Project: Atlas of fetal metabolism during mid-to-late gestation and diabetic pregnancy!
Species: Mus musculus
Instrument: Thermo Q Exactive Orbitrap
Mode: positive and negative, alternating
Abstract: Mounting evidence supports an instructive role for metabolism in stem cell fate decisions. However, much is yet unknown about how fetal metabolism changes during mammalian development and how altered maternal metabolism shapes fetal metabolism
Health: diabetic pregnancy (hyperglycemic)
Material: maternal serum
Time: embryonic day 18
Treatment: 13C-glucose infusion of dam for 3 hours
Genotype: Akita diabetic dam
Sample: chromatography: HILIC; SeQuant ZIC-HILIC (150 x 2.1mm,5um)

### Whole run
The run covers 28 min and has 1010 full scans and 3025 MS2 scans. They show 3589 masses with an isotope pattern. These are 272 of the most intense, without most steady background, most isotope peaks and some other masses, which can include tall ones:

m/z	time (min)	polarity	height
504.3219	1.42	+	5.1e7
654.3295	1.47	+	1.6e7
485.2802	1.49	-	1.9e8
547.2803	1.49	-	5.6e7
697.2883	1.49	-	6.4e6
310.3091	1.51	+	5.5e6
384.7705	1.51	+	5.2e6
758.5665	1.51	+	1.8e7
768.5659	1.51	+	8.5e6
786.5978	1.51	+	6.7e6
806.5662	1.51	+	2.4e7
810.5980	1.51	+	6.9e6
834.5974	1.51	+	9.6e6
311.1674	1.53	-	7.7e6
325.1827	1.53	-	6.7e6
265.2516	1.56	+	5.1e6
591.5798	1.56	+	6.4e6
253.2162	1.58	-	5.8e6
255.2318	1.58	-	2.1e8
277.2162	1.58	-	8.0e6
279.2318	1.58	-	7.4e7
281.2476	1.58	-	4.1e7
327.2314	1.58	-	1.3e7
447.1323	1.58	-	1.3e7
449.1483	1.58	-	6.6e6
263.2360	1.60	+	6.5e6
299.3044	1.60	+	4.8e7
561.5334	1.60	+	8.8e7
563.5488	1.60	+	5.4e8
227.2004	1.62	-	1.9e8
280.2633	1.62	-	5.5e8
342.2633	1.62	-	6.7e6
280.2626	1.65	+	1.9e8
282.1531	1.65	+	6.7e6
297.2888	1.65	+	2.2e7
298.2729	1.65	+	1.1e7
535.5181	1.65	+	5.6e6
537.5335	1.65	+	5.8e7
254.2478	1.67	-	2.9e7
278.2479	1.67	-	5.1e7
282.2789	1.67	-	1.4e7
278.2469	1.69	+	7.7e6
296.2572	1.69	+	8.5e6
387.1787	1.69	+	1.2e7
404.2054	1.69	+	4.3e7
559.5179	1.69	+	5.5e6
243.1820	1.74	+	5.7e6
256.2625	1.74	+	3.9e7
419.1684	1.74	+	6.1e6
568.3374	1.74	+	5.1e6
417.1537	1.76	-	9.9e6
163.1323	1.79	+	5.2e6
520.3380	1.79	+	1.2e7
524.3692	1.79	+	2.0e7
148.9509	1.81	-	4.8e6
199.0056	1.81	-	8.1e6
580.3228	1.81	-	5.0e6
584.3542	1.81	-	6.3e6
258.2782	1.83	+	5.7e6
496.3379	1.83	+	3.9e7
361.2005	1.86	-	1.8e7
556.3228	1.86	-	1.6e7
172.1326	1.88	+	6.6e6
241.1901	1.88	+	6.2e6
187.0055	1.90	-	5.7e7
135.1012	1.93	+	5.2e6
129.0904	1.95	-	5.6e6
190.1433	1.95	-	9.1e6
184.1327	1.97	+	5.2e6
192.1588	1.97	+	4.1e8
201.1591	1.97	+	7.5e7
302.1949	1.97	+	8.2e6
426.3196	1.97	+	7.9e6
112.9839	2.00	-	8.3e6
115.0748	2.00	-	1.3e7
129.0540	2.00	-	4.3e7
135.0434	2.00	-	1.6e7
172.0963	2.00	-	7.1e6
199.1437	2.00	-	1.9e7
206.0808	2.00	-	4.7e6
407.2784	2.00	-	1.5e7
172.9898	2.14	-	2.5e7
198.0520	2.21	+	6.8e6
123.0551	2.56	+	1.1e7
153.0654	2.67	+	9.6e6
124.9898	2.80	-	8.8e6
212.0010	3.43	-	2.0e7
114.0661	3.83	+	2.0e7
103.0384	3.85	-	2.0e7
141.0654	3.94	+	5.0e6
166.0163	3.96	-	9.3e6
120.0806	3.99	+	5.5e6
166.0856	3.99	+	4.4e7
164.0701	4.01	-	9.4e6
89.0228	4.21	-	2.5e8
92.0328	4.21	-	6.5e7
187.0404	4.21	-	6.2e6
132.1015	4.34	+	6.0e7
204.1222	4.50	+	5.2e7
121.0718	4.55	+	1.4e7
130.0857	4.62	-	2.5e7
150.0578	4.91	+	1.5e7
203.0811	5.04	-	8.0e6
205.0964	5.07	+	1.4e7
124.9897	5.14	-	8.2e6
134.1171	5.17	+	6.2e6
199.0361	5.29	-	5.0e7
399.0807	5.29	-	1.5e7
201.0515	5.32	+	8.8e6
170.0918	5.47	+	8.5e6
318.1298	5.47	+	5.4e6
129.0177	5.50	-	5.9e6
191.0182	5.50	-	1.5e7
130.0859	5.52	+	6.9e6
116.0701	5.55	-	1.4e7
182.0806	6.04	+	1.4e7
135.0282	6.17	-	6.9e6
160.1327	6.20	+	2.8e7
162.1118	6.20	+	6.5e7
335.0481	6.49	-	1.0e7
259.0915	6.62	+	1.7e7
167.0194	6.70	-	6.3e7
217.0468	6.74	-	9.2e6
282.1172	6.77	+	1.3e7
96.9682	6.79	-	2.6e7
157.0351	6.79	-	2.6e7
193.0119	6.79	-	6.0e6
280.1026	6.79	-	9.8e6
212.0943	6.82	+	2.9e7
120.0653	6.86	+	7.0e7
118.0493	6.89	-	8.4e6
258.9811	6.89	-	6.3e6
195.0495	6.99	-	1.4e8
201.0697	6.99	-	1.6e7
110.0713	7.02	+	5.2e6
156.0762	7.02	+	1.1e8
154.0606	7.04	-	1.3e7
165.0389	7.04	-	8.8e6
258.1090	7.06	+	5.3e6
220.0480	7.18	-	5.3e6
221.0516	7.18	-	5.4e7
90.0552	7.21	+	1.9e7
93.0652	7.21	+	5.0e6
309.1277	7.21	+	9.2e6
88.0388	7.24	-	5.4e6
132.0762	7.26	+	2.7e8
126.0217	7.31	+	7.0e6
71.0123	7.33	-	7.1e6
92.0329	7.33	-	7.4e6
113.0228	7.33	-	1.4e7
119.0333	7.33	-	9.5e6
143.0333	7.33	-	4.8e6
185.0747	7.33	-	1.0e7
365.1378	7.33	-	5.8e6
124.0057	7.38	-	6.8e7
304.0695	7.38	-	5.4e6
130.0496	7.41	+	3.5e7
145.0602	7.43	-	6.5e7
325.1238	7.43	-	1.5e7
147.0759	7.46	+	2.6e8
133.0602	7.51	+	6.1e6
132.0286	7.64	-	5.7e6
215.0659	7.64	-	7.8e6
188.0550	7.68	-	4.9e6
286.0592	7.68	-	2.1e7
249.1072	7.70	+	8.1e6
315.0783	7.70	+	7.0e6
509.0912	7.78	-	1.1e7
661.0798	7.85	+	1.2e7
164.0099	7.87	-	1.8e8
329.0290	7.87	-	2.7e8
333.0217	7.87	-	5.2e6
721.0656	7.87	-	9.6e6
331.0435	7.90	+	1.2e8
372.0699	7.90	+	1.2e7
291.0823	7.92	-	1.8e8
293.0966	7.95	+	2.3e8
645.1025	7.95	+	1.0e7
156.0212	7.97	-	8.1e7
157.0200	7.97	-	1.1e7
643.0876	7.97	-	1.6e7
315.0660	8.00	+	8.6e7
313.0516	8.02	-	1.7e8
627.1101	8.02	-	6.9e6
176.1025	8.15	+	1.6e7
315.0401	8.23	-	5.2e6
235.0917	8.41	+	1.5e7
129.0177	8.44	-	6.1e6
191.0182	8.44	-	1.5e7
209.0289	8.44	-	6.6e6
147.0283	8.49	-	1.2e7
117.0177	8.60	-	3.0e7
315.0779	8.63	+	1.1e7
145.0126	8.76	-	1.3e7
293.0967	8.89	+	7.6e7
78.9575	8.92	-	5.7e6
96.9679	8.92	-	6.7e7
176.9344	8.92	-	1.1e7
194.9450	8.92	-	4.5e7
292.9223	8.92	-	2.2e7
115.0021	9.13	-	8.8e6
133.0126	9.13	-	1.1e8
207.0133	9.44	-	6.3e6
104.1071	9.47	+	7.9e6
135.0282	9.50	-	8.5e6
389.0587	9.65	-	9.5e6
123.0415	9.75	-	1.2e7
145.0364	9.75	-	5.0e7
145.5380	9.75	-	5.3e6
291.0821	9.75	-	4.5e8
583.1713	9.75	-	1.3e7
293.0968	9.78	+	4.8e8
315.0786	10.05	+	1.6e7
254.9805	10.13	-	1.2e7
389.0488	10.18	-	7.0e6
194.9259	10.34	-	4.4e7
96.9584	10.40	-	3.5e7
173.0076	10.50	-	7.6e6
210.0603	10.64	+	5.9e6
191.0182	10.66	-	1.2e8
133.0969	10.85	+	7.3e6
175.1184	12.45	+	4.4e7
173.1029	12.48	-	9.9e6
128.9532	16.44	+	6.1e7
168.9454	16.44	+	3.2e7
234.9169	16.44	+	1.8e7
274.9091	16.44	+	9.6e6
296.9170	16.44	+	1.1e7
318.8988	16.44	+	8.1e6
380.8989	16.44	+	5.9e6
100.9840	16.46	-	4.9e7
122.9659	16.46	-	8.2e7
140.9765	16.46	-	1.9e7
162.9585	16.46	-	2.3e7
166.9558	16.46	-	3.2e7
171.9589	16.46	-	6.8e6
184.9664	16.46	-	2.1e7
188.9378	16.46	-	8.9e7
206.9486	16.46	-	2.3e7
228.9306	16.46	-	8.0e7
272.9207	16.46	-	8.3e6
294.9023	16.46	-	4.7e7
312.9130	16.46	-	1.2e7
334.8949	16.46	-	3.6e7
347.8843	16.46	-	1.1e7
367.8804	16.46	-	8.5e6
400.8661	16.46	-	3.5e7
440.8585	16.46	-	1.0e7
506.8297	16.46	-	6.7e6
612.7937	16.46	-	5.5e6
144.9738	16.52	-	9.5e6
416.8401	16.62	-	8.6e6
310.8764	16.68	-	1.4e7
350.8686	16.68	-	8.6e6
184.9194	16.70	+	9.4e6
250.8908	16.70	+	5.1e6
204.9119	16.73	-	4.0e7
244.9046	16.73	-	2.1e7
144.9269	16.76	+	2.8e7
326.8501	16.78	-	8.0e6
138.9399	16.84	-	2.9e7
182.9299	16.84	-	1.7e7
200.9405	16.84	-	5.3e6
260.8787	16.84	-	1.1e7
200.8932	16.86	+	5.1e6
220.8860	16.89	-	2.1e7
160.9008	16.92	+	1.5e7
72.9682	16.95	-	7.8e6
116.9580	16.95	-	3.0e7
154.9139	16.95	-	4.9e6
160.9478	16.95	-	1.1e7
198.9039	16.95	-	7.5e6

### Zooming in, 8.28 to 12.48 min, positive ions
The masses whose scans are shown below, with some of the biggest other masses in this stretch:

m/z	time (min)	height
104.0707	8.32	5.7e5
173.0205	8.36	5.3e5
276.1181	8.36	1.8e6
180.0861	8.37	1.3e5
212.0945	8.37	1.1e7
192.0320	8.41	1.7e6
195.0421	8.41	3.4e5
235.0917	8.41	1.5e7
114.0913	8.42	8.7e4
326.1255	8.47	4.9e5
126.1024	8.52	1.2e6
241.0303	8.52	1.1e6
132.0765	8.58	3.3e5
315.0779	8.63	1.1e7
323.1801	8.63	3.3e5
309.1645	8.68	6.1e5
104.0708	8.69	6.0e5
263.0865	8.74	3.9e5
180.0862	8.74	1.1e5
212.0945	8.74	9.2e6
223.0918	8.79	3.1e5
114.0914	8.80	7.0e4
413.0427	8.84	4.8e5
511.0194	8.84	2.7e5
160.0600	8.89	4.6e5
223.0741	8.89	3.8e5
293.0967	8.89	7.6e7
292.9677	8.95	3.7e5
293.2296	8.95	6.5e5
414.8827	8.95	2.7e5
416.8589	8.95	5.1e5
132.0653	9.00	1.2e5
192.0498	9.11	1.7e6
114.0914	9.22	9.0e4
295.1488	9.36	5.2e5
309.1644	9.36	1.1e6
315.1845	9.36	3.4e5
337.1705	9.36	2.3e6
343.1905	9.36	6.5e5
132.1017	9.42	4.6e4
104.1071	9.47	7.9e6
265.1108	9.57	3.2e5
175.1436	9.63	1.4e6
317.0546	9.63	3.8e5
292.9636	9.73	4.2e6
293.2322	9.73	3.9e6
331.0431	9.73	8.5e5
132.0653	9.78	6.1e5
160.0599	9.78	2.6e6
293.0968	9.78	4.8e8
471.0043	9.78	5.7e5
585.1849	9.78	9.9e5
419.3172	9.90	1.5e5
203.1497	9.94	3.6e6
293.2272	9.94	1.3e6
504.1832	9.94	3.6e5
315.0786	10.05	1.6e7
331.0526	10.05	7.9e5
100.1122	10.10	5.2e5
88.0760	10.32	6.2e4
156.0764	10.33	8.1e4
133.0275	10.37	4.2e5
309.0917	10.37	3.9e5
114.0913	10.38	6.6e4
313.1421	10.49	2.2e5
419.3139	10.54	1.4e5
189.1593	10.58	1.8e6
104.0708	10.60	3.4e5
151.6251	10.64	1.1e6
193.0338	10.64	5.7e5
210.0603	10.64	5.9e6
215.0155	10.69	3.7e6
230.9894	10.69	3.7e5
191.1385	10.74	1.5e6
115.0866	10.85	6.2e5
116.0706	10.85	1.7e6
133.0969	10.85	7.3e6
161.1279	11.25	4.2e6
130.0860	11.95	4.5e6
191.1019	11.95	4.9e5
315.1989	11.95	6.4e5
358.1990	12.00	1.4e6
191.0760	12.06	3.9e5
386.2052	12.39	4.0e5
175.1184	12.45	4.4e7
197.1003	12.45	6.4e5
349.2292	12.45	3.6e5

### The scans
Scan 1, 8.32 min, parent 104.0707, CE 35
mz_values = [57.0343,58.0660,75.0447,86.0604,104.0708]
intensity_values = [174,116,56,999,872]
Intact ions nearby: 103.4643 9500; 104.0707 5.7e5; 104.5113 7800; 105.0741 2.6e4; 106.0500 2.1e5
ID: Assigned ions: 86.0604 C4H8NO+, 57.0343 C3H5O+. [M+H]+ of C4H9NO2; best candidate, uncertain: 3-aminoisobutanoic acid, CC(CN)C(=O)O. Estimated probability 0.62.
Chance of each structure for C4H9NO2 [M+H]+:
- 62% 3-aminoisobutanoic acid, CC(CN)C(=O)O
- 38% none of these

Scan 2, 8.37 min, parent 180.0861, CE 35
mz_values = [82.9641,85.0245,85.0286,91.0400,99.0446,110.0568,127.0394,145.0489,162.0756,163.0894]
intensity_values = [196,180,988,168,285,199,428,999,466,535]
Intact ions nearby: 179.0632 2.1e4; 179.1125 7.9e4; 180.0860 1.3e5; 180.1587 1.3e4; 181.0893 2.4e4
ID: Peaks explained: 162.0756 C6H12NO4+, 145.0489 C6H9O4+, 127.0394 C6H7O3+, 85.0286 C4H5O2+. Composition C6H14NO5+; not identified further. Estimated probability 0.95.
Chance of each structure for C6H13NO5 [M+H]+:
- 4% 3-amino-3,4,5,6-tetrahydroxyhexanal, NC(O)(CC=O)C(O)C(O)CO
- 4% 3-amino-2,3,5,6-tetrahydroxyhexanal, NC(O)(CC(O)CO)C(O)C=O
- 4% 6-amino-3,4,5,6-tetrahydroxyhexanal, NC(O)C(O)C(O)C(O)CC=O
- 88% none of these

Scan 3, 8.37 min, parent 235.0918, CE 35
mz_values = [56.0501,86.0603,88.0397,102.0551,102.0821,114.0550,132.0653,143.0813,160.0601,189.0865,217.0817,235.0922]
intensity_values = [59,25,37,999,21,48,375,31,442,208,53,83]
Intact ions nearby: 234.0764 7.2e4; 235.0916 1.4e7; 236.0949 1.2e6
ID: Fragments: 160.0601 C6H10NO4+, 102.0551 C4H8NO2+. Likely Ethylenediaminetriacetic acid, O=C(O)CNCCN(CC(=O)O)CC(=O)O (C8H14N2O6, [M+H]+). Estimated probability 0.71. Class: Carboxylic acids and derivatives.
Chance of each structure for C8H14N2O6 [M+H]+:
- 71% Ethylenediaminetriacetic acid, O=C(O)CNCCN(CC(=O)O)CC(=O)O
- 29% none of these

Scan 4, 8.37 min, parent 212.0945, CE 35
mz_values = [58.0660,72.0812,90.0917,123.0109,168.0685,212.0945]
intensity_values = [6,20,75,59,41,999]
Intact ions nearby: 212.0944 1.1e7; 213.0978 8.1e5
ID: Peaks explained: 168.0685 C5H14NO3S+, 123.0109 C3H7O3S+, 90.0917 C4H12NO+, 72.0812 C4H10N+, 58.0660 C3H8N+. Composition C7H18NO4S+; not identified further. Estimated probability 1.00. Class: Organic sulfonic acids and derivatives.

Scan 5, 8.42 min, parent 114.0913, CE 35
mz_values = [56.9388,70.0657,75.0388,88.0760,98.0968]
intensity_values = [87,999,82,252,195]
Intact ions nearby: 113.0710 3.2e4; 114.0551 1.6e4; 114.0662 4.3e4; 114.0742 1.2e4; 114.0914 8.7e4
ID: Ion C6H12NO+, likely [M+H]+ of C6H11NO; structure open. Estimated probability 0.81.
Chance of each structure for C6H13NO2 [M+H-H2O]+:
- 10% 4-(2-Hydroxyethyl)morpholine, OCCN1CCOCC1
- 90% none of these

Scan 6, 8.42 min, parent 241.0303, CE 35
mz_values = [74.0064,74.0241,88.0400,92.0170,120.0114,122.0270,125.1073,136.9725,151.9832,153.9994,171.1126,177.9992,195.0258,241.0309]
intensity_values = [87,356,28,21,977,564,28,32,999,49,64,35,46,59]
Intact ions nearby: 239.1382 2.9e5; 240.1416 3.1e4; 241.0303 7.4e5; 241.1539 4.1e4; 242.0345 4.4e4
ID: Peaks explained: 151.9832 C3H6NO2S2+, 120.0114 C3H6NO2S+. C6H12N2O4S2, seen as [M+H]+. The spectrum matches Cystine, C(N)(CSSCC(N)C(=O)O)C(=O)O (MSI level 2). Compound class: Carboxylic acids and derivatives.

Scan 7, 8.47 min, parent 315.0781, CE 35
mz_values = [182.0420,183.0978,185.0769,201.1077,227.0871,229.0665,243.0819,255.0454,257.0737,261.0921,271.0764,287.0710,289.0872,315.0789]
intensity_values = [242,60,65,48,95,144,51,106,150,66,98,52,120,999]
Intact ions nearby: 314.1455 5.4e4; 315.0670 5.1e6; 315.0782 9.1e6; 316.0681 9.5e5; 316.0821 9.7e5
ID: Fragment formulas: 257.0737 C8H14N2NaO6+, 243.0819 C6H15N2O8+, 229.0665 C5H13N2O8+, 227.0871 C6H15N2O7+, 185.0769 C4H13N2O6+, 182.0420 C6H9NNaO4+. Likely EDTA, O=C(O)CN(CCN(CC(=O)O)CC(=O)O)CC(=O)O (C10H16N2O8, [M+Na]+). Estimated probability 0.86. Class: Carboxylic acids and derivatives.
Chance of each structure for C10H16N2O8 [M+Na]+:
- 86% EDTA, O=C(O)CN(CCN(CC(=O)O)CC(=O)O)CC(=O)O
- 14% none of these

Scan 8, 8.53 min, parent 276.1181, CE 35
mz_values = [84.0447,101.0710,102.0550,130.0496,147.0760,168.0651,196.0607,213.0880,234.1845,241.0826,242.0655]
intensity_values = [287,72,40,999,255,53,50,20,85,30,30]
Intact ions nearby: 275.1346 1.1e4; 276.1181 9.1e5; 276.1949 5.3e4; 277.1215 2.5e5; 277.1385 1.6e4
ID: The precursor loses C5H7NO3 (pyroglutamic acid) to 147.0760. C10H17N3O6, seen as [M+H]+. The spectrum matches gamma-Glutamylglutamine, NC(=O)CCC(NC(=O)CCC(N)C(=O)O)C(=O)O (MSI level 2). Ambiguous: Glu-Gln (NC(=O)CCC(NC(=O)C(N)CCC(=O)O)C(=O)O) fits too. Belongs to Organic acids and derivatives > Carboxylic acids and derivatives.

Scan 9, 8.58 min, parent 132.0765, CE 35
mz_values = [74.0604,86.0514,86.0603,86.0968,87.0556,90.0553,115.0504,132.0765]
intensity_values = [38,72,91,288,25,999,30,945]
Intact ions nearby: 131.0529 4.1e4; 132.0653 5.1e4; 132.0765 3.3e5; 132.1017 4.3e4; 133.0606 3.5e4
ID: [M+H]+ of C4H9N3O2; best candidate, uncertain: Creatine, CN(CC(=O)O)C(=N)N. Estimated probability 0.68. Class: Carboxylic acids and derivatives.
Chance of each structure for C4H9N3O2 [M+H]+:
- 68% Creatine, CN(CC(=O)O)C(=N)N
- 32% none of these

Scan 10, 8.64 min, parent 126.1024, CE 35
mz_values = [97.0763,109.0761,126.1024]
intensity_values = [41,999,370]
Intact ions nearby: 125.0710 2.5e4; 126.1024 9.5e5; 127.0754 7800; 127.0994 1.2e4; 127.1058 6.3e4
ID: Peaks explained: 109.0761 C6H9N2+, 97.0763 C5H9N2+. Composition C6H12N3+; not identified further. Estimated probability 1.00. Class: Organonitrogen compounds.

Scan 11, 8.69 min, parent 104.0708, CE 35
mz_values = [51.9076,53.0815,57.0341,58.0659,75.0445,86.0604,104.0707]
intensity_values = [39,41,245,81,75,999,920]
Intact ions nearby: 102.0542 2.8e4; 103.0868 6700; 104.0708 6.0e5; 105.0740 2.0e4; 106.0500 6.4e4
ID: Peaks explained: 86.0604 C4H8NO+, 58.0659 C3H8N+, 57.0341 C3H5O+. [M+H]+ of C4H9NO2; best candidate, uncertain: 3-aminoisobutanoic acid, CC(CN)C(=O)O. Estimated probability 0.62.
Chance of each structure for C4H9NO2 [M+H]+:
- 62% 3-aminoisobutanoic acid, CC(CN)C(=O)O
- 38% none of these

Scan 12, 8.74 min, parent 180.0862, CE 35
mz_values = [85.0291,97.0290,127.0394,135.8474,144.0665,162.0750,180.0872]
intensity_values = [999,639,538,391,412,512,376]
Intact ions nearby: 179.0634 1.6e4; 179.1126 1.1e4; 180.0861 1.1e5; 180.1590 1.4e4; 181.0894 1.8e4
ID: Fragment formulas: 162.0750 C6H12NO4+, 127.0394 C6H7O3+, 97.0290 C5H5O2+, 85.0291 C4H5O2+. Ion C6H14NO5+, likely [M+H]+ of C6H13NO5; structure open. Estimated probability 0.95.

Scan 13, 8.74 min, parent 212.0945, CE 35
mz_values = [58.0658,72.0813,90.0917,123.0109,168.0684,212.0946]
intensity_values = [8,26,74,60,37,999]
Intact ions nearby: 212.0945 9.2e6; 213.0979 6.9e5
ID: Peaks explained: 123.0109 C3H7O3S+, 90.0917 C4H12NO+. Composition C7H18NO4S+; not identified further. Estimated probability 1.00. Class: Organic sulfonic acids and derivatives.

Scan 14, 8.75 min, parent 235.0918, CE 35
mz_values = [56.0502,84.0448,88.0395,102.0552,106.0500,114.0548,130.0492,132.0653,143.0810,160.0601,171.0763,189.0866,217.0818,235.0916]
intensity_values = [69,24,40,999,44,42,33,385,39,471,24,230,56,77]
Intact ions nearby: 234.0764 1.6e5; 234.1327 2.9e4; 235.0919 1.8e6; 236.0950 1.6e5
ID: Fragments: 189.0866 C7H13N2O4+, 160.0601 C6H10NO4+, 132.0653 C5H10NO3+, 102.0552 C4H8NO2+. Likely Ethylenediaminetriacetic acid, O=C(O)CNCCN(CC(=O)O)CC(=O)O (C8H14N2O6, [M+H]+). Estimated probability 0.71. Class: Carboxylic acids and derivatives.
Chance of each structure for C8H14N2O6 [M+H]+:
- 71% Ethylenediaminetriacetic acid, O=C(O)CNCCN(CC(=O)O)CC(=O)O
- 29% none of these

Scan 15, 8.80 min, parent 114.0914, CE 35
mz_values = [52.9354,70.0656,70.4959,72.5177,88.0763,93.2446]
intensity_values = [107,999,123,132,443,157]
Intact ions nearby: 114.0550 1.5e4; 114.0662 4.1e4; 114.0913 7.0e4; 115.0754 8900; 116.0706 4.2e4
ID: Ion C6H12NO+, likely [M+H]+ of C6H11NO; structure open. Estimated probability 0.72.
Chance of each structure for C6H11NO [M+H]+:
- 26% 2,4,5-trimethyl-2,5-dihydro-1,3-oxazole, CC1=NC(C)OC1C
- 74% none of these

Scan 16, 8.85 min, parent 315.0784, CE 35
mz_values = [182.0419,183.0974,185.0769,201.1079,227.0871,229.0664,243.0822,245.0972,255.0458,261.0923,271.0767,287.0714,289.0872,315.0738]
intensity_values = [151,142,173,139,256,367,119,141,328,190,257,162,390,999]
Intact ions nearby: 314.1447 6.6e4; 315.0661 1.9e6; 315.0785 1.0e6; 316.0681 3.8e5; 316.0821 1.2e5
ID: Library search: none. No confident formula. The spectrum may be mixed.

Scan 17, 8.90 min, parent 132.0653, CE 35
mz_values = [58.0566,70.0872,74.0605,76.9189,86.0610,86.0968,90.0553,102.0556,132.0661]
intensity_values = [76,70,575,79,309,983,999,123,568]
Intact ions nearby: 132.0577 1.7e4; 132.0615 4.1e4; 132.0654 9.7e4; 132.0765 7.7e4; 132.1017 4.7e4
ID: Peaks explained: 90.0553 C3H8NO2+, 86.0610 C4H8NO+, 74.0605 C3H8NO+. Ion C5H10NO3+, likely [M+H]+ of C5H9NO3; structure open. Estimated probability 0.95. Class: Carboxylic acids and derivatives.
Chance of each structure for C5H9NO3 [M+H]+:
- 25% N-acetylalanine, CC(=O)NC(C)C(=O)O
- 75% none of these

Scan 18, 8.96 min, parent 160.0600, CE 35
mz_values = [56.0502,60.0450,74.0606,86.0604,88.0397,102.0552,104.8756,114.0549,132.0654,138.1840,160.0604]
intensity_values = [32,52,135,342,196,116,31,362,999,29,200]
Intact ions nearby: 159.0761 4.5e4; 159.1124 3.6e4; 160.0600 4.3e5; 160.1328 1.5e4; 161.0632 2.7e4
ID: Fragment formulas: 132.0654 C5H10NO3+, 114.0549 C5H8NO2+. Composition C6H10NO4+; not identified further. Estimated probability 1.00. Class: Carboxylic acids and derivatives.

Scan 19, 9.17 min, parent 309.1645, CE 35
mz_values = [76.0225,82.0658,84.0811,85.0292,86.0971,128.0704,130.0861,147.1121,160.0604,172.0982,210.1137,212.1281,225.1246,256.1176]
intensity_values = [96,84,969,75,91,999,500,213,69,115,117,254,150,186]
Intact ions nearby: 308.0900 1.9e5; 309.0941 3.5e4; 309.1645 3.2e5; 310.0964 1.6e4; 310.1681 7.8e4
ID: Fragment formulas: 212.1281 C11H18NO3+, 130.0861 C6H12NO2+, 128.0704 C6H10NO2+, 84.0811 C5H10N+. [M+H]+ of C12H24N2O7. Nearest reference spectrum fructosyl-lysine, O=C(CNCCCCC(N)C(=O)O)C(O)C(O)C(O)CO; the fit is partial, so an isomer is as likely. Belongs to Organic acids and derivatives / Carboxylic acids and derivatives.

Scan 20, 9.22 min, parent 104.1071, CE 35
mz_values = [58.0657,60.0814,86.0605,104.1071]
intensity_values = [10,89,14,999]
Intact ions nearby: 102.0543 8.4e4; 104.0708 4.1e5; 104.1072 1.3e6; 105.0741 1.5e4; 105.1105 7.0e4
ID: Assigned product ions: 60.0814 C3H10N+, 58.0657 C3H8N+. C5H14NO, seen as [M]+; assigned to Choline, C[N+](C)(C)CCO. Estimated probability 0.92. Class: Organonitrogen compounds.
Chance of each structure for C5H14NO [M]+:
- 92% Choline, C[N+](C)(C)CCO
- 8% none of these

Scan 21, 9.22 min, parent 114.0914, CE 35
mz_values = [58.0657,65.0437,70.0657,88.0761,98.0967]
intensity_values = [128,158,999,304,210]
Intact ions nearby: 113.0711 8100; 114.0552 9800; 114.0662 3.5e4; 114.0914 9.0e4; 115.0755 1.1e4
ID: Fragment formulas: 88.0761 C4H10NO+, 70.0657 C4H8N+. Composition C6H12NO+; not identified further. Estimated probability 0.99.

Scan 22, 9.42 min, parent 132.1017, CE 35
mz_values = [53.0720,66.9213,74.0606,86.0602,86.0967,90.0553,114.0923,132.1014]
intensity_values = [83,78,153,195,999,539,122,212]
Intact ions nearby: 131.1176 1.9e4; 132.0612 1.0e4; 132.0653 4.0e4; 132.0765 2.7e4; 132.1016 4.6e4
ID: Ion C6H14NO2+, likely [M+H]+ of C6H13NO2; structure open. Estimated probability 0.97. Class: Carboxylic acids and derivatives.
Chance of each structure for C6H13NO2 [M+H]+:
- 27% Leucine, CC(C)CC(N)C(=O)O
- 6% Isoleucine, CCC(C)C(N)C(=O)O
- 67% none of these

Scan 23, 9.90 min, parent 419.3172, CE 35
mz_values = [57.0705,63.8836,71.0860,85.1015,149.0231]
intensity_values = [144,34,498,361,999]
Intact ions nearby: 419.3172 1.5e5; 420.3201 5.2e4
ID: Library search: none. Candidate ion formulas, none certain: C23H47O4S+ 0.29. By mass alone: 85.1015 C6H13+, 71.0860 C5H11+, 57.0705 C4H9+.

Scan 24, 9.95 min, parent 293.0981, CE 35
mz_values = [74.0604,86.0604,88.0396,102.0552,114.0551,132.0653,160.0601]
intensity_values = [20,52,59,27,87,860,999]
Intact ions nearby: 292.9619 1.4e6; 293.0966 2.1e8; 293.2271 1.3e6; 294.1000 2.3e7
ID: Peaks explained: 160.0601 C6H10NO4+, 132.0653 C5H10NO3+. Neutral formula C10H16N2O8 ([M+H]+); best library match EDTA, SMILES O=C(O)CN(CCN(CC(=O)O)CC(=O)O)CC(=O)O. Class: Carboxylic acids and derivatives.

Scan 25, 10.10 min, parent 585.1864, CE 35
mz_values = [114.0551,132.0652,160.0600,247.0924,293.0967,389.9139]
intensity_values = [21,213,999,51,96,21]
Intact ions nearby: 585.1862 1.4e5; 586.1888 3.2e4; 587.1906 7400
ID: Comes out with scan 24, and together they fit one molecule, C10H16N2O8, as [M+H]+ there and [2M+H]+ here. That would make the ion C20H33N4O16+.

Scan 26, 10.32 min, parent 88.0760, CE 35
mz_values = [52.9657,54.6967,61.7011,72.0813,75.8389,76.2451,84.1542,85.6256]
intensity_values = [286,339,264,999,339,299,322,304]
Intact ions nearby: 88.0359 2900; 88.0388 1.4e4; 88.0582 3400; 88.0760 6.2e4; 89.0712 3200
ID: Composition C4H10NO+; not identified further. Much of the strong signal is not assigned to this ion.

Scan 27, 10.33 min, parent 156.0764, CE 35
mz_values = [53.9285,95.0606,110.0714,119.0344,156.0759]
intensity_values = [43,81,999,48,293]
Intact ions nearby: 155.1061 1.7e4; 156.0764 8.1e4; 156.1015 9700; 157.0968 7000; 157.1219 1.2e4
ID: Fragment formulas: 110.0714 C5H8N3+, 95.0606 C5H7N2+. Ion C6H10N3O2+, likely [M+H]+ of C6H9N3O2; structure open. Estimated probability 0.77.
Chance of each structure for C6H9N3O2 [M+H]+:
- 38% histidine, NC(Cc1c[nH]cn1)C(=O)O
- 4% Cc1ncc(N)n1CC(=O)O (in silico)
- 4% 3-(1-Pyrazolyl)-alanine, NC(Cn1cccn1)C(=O)O
- 54% none of these

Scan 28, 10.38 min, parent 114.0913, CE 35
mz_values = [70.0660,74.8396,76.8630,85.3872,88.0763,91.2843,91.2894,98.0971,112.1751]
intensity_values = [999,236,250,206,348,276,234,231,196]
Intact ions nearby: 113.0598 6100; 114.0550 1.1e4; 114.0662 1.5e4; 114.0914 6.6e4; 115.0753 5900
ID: Fragments: 88.0763 C4H10NO+, 70.0660 C4H8N+. Ion C6H12NO+, likely [M+H]+ of C6H11NO; structure open.

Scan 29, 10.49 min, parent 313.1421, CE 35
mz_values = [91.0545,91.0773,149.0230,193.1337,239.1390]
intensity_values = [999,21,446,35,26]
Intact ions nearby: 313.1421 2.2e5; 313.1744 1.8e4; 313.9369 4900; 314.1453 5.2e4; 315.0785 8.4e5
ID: Fragment formulas: 149.0230 C8H5O3+, 91.0545 C7H7+. [M+H]+ of C19H20O4; probably Benzyl butyl phthalate, CCCCOC(=O)c1ccccc1C(=O)OCc1ccccc1 or a near isomer. Estimated probability 0.86. Class: Benzene and substituted derivatives.

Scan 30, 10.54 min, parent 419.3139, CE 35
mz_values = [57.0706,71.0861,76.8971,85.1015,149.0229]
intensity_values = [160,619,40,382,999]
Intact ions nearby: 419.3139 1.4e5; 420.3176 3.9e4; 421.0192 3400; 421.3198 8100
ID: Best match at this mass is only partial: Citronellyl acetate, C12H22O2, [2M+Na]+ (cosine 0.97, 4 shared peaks). Candidate ion formulas, none certain: C26H43O4+ 0.90. If C26H43O4+: assigned product ions: 149.0229 C8H5O3+, 85.1015 C6H13+, 71.0861 C5H11+.

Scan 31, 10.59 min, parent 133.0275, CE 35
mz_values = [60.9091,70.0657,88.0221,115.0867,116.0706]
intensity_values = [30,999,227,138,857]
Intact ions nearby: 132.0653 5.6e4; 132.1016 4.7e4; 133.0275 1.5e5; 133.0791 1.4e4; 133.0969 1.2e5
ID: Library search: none. No confident formula. By mass alone: 70.0657 C4H8N+. Commonly read as 70.0657 (proline immonium), though other structures fit.

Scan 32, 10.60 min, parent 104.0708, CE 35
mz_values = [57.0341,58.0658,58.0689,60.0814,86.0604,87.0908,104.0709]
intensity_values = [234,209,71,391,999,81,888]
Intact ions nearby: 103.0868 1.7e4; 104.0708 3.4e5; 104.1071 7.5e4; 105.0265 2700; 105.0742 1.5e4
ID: Assigned product ions: 86.0604 C4H8NO+, 60.0814 C3H10N+, 58.0658 C3H8N+, 57.0341 C3H5O+. Likely 3-aminoisobutanoic acid, CC(CN)C(=O)O (C4H9NO2, [M+H]+). Estimated probability 0.73. Class: Carboxylic acids and derivatives.
Chance of each structure for C4H9NO2 [M+H]+:
- 73% 3-aminoisobutanoic acid, CC(CN)C(=O)O
- 27% none of these

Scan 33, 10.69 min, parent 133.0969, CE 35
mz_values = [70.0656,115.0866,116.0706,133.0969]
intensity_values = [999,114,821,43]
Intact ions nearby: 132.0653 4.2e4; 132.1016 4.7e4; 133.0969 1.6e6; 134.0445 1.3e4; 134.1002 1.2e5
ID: Fragments: 116.0706 C5H10NO2+, 115.0866 C5H11N2O+, 70.0656 C4H8N+. Likely Ornithine, NCCCC(N)C(=O)O (C5H12N2O2, [M+H]+). Estimated probability 0.83. Class: Carboxylic acids and derivatives.
Chance of each structure for C5H12N2O2 [M+H]+:
- 83% Ornithine, NCCCC(N)C(=O)O
- 17% none of these

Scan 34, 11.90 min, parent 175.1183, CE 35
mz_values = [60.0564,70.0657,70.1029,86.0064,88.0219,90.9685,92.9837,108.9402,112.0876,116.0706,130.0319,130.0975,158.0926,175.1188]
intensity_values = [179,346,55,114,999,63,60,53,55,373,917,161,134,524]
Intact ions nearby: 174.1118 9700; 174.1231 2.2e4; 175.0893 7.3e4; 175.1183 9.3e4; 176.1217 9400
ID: Fragments: 158.0926 C6H12N3O2+, 130.0975 C5H12N3O+, 116.0706 C5H10NO2+, 70.0657 C4H8N+. Likely Arginine, NC(N)=NCCCC(N)C(=O)O (C6H14N4O2, [M+H]+). Much of the strong signal is not assigned to this ion.

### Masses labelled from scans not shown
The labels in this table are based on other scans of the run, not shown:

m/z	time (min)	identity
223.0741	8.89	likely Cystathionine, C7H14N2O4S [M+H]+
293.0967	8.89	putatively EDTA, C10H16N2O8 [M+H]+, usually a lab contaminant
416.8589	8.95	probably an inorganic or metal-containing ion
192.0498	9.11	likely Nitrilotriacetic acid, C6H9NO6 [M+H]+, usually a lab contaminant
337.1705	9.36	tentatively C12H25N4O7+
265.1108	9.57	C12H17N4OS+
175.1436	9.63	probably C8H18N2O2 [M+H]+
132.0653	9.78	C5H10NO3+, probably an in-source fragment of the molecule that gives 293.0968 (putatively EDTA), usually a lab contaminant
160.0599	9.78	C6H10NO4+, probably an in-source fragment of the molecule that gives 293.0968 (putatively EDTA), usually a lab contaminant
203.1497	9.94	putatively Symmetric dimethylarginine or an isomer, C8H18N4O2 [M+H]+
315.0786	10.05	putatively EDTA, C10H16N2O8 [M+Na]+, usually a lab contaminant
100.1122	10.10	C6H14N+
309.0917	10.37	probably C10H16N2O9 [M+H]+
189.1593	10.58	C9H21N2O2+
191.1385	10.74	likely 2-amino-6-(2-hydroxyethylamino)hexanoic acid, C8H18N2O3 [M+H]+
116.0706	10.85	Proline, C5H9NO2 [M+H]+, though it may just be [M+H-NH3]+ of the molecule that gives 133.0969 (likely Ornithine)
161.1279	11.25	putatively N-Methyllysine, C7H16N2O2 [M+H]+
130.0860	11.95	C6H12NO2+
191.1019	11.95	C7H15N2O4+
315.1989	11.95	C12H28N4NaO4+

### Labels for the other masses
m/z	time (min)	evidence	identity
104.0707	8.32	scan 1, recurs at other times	tentatively 3-aminoisobutanoic acid, C4H9NO2 [M+H]+ (perhaps background, or a peak's tail)
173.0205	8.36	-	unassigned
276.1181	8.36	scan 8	putatively gamma-Glutamylglutamine or an isomer, C10H17N3O6 [M+H]+
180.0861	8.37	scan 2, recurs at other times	C6H14NO5+ (perhaps background, or a peak's tail)
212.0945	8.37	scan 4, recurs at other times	C7H18NO4S+ (perhaps background, or a peak's tail)
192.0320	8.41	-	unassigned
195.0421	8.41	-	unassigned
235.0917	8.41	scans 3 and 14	likely Ethylenediaminetriacetic acid, C8H14N2O6 [M+H]+
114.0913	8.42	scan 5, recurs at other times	probably C6H11NO [M+H]+ (perhaps background, or a peak's tail)
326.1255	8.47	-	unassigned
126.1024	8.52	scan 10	C6H12N3+
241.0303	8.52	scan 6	putatively Cystine, C6H12N2O4S2 [M+H]+
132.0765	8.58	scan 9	tentatively Creatine, C4H9N3O2 [M+H]+
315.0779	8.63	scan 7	likely EDTA, C10H16N2O8 [M+Na]+, usually a lab contaminant
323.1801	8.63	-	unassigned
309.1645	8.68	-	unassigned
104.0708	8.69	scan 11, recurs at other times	tentatively 3-aminoisobutanoic acid, C4H9NO2 [M+H]+ (perhaps background, or a peak's tail)
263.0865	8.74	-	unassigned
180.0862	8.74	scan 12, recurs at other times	probably C6H13NO5 [M+H]+ (perhaps background, or a peak's tail)
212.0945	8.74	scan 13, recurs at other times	C7H18NO4S+ (perhaps background, or a peak's tail)
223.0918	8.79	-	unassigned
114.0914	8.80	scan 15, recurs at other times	probably C6H11NO [M+H]+ (perhaps background, or a peak's tail)
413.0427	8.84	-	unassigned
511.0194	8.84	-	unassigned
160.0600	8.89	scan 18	C6H10NO4+
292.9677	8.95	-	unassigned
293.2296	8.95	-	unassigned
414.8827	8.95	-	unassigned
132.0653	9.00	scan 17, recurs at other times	probably C5H9NO3 [M+H]+ (perhaps background, or a peak's tail)
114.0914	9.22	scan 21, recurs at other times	C6H12NO+ (perhaps background, or a peak's tail)
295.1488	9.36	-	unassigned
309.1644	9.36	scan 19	tentatively fructosyl-lysine or an isomer, C12H24N2O7 [M+H]+
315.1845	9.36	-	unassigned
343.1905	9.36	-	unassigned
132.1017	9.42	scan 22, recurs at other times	probably C6H13NO2 [M+H]+ (perhaps background, or a peak's tail)
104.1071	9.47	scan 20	Choline, C5H14NO [M]+
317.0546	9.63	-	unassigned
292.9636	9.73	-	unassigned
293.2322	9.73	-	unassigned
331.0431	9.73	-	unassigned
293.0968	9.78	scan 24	putatively EDTA, C10H16N2O8 [M+H]+, usually a lab contaminant
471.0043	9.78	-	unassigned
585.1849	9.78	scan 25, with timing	probably [2M+H]+ of the molecule that gives 293.0968 (putatively EDTA), usually a lab contaminant
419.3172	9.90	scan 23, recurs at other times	unassigned (perhaps background, or a peak's tail)
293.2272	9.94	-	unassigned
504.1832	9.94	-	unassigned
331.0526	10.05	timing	probably [M+K]+ of the molecule that gives 315.0786 (putatively EDTA), usually a lab contaminant
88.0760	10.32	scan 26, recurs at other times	probably C4H10NO+ (the spectrum may be mixed) (perhaps background, or a peak's tail)
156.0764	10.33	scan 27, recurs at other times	probably C6H9N3O2 [M+H]+ (perhaps background, or a peak's tail)
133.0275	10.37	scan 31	unassigned
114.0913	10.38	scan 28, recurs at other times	probably C6H11NO [M+H]+ (perhaps background, or a peak's tail)
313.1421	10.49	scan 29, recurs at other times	likely Benzyl butyl phthalate or an isomer, C19H20O4 [M+H]+, usually a lab contaminant (perhaps background, or a peak's tail)
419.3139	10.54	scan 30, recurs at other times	unassigned (perhaps background, or a peak's tail)
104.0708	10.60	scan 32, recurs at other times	likely 3-aminoisobutanoic acid, C4H9NO2 [M+H]+ (perhaps background, or a peak's tail)
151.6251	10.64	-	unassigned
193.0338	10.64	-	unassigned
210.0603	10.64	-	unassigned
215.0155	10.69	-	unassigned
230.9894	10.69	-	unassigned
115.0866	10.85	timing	probably [M+H-H2O]+ of the molecule that gives 133.0969 (likely Ornithine)
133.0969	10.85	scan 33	likely Ornithine, C5H12N2O2 [M+H]+
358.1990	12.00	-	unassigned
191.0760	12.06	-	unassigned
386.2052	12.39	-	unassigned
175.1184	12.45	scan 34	likely Arginine, C6H14N4O2 [M+H]+ (the spectrum may be mixed)
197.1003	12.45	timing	probably [M+Na]+ of the molecule that gives 175.1184 (likely Arginine)
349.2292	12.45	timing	probably [2M+H]+ of the molecule that gives 175.1184 (likely Arginine)

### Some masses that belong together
- At 9.78 min, 4 masses probably come from one molecule, putatively EDTA (C10H16N2O8), usually a lab contaminant: 293.0968 [M+H]+, 585.1849 [2M+H]+, 132.0653 fragment and 160.0599 fragment.
- At 10.05 min, 2 masses probably come from one molecule, putatively EDTA (C10H16N2O8), usually a lab contaminant: 315.0786 [M+Na]+ and 331.0526 [M+K]+.
- At 10.85 min, 2 masses probably come from one molecule, likely Ornithine (C5H12N2O2): 133.0969 [M+H]+ and 115.0866 [M+H-H2O]+.
- At 12.45 min, 3 masses probably come from one molecule, likely Arginine (C6H14N4O2): 175.1184 [M+H]+, 197.1003 [M+Na]+ and 349.2292 [2M+H]+.